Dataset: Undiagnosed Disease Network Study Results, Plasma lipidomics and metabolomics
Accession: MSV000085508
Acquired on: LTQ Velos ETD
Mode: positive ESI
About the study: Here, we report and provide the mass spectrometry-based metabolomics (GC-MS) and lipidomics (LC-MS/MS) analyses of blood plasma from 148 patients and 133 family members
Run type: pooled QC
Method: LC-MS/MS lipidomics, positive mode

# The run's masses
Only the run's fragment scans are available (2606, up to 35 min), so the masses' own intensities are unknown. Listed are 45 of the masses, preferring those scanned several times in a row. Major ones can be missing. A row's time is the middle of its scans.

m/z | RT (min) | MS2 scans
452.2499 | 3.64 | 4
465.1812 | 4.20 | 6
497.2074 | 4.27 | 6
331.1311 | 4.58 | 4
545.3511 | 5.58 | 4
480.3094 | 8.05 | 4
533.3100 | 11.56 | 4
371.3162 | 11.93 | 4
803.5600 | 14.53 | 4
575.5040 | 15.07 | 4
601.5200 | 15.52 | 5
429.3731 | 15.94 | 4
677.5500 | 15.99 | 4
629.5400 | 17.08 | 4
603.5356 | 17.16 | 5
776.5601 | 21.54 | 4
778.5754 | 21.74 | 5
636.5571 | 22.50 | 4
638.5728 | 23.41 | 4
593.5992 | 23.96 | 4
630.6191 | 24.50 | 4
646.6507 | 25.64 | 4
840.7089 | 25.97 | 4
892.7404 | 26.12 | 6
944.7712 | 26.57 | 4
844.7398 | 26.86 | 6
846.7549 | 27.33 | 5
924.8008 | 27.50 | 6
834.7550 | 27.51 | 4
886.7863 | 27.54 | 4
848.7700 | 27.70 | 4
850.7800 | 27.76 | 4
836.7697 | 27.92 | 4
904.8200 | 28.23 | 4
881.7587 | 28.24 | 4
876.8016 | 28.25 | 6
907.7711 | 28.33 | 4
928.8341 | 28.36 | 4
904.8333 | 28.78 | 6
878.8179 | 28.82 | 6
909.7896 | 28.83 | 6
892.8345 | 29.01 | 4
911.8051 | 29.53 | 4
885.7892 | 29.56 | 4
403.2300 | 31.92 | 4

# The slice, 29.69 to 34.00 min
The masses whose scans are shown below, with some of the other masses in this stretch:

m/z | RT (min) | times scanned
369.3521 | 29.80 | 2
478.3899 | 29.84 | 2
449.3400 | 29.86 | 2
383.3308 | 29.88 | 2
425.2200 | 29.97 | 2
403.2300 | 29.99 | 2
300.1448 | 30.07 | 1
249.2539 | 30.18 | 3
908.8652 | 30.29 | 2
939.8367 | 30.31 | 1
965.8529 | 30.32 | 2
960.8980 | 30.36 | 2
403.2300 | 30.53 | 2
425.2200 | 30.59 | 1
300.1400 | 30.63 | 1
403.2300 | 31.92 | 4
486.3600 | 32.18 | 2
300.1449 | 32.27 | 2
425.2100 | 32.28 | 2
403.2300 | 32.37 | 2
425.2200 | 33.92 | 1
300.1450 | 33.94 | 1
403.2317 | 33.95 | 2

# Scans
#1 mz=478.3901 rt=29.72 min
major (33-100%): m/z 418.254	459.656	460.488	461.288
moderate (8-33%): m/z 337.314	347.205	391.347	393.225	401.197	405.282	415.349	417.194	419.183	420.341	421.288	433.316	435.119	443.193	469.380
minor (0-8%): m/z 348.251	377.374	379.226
Best ion formula, uncertain: C29H52NO4+. This scan alone may not settle the call.

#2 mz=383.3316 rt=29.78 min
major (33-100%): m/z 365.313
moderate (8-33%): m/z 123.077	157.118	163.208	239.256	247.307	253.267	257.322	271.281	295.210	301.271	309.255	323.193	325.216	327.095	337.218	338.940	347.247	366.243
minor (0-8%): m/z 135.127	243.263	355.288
Best ion formula, uncertain: C27H43O+. This scan alone may not settle the call.

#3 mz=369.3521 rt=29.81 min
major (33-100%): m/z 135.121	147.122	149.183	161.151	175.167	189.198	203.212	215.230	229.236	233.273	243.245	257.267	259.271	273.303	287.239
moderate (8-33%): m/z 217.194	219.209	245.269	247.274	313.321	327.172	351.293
Best ion formula, uncertain: C27H45+. This scan alone may not settle the call. Much of the strong signal is not assigned to this ion.

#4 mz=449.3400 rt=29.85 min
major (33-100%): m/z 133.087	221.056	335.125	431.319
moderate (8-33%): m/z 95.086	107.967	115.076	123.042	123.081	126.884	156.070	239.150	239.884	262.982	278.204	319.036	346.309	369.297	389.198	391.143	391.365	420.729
Best ion formula, uncertain: C26H45N2O4+. This scan alone may not settle the call.

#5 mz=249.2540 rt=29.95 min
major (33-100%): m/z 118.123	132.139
Low-mass fragments fit 132.139 C7H18NO+, 118.123 C6H16NO+.

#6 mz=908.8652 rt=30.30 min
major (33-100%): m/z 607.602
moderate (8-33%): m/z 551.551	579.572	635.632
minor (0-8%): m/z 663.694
Best ion formula, uncertain: C57H114NO6+.
Annotated peaks: m/z 635.632 C42H83O3+; m/z 607.602 C40H79O3+; m/z 579.572 C38H75O3+

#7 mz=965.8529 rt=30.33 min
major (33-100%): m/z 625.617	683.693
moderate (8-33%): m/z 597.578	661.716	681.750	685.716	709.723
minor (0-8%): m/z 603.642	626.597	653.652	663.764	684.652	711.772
Best ion formula, uncertain: C61H114NaO6+.
Annotated peaks: m/z 683.693 C44H91O4+; m/z 625.617 C40H81O4+

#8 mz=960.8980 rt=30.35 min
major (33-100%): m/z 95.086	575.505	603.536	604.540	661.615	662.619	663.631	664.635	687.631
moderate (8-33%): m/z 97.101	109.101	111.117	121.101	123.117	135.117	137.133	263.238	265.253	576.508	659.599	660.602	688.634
[M+NH4]+ of TG 58:2, C61H114O6 (rule-based lipid annotation).
Annotated peaks: m/z 687.631 C45H83O4+; m/z 663.631 C43H83O4+; m/z 661.615 C43H81O4+; m/z 659.599 C43H79O4+; m/z 603.536 C39H71O4+; m/z 575.505 C37H67O4+; m/z 265.253 C18H33O+; m/z 263.238 C18H31O+; m/z 137.133 C10H17+; m/z 135.117 C10H15+; m/z 123.117 C9H15+; m/z 121.101 C9H13+; m/z 111.117 C8H15+; m/z 109.101 C8H13+; m/z 97.101 C7H13+; m/z 95.086 C7H11+

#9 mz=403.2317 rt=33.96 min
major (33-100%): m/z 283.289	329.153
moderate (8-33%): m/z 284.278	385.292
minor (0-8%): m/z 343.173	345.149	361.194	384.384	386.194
Best ion formula, uncertain: C20H35O8+. This scan alone may not settle the call. Much of the strong signal is not assigned to this ion.

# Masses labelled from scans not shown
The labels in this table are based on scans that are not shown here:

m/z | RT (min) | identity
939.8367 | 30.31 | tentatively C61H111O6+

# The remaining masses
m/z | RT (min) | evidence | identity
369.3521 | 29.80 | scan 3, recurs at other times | tentatively C27H45+ (the spectrum may be mixed) (perhaps background, or a peak's tail)
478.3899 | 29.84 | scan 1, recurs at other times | tentatively C29H52NO4+ (perhaps background, or a peak's tail)
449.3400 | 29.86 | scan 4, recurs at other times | tentatively C26H45N2O4+ (perhaps background, or a peak's tail)
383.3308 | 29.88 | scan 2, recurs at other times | tentatively C27H43O+ (perhaps background, or a peak's tail)
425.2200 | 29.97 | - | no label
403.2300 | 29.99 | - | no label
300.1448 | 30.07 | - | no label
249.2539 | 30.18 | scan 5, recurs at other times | no label (perhaps background, or a peak's tail)
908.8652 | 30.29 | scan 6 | tentatively C57H114NO6+
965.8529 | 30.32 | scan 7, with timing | probably [M+Na]+ of the molecule that gives 960.8980 (TG 58:2)
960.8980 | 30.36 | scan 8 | TG 58:2, C61H114O6 [M+NH4]+
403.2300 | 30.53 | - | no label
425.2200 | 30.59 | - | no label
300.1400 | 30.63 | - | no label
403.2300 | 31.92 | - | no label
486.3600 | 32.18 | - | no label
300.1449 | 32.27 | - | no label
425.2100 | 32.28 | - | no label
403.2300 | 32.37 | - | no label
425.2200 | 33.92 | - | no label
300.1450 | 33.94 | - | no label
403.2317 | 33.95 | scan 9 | tentatively C20H35O8+ (the spectrum may be mixed)

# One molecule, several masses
- At 30.36 min, 2 masses probably come from one molecule, TG 58:2 (C61H114O6): 960.8980 [M+NH4]+ and 965.8529 [M+Na]+.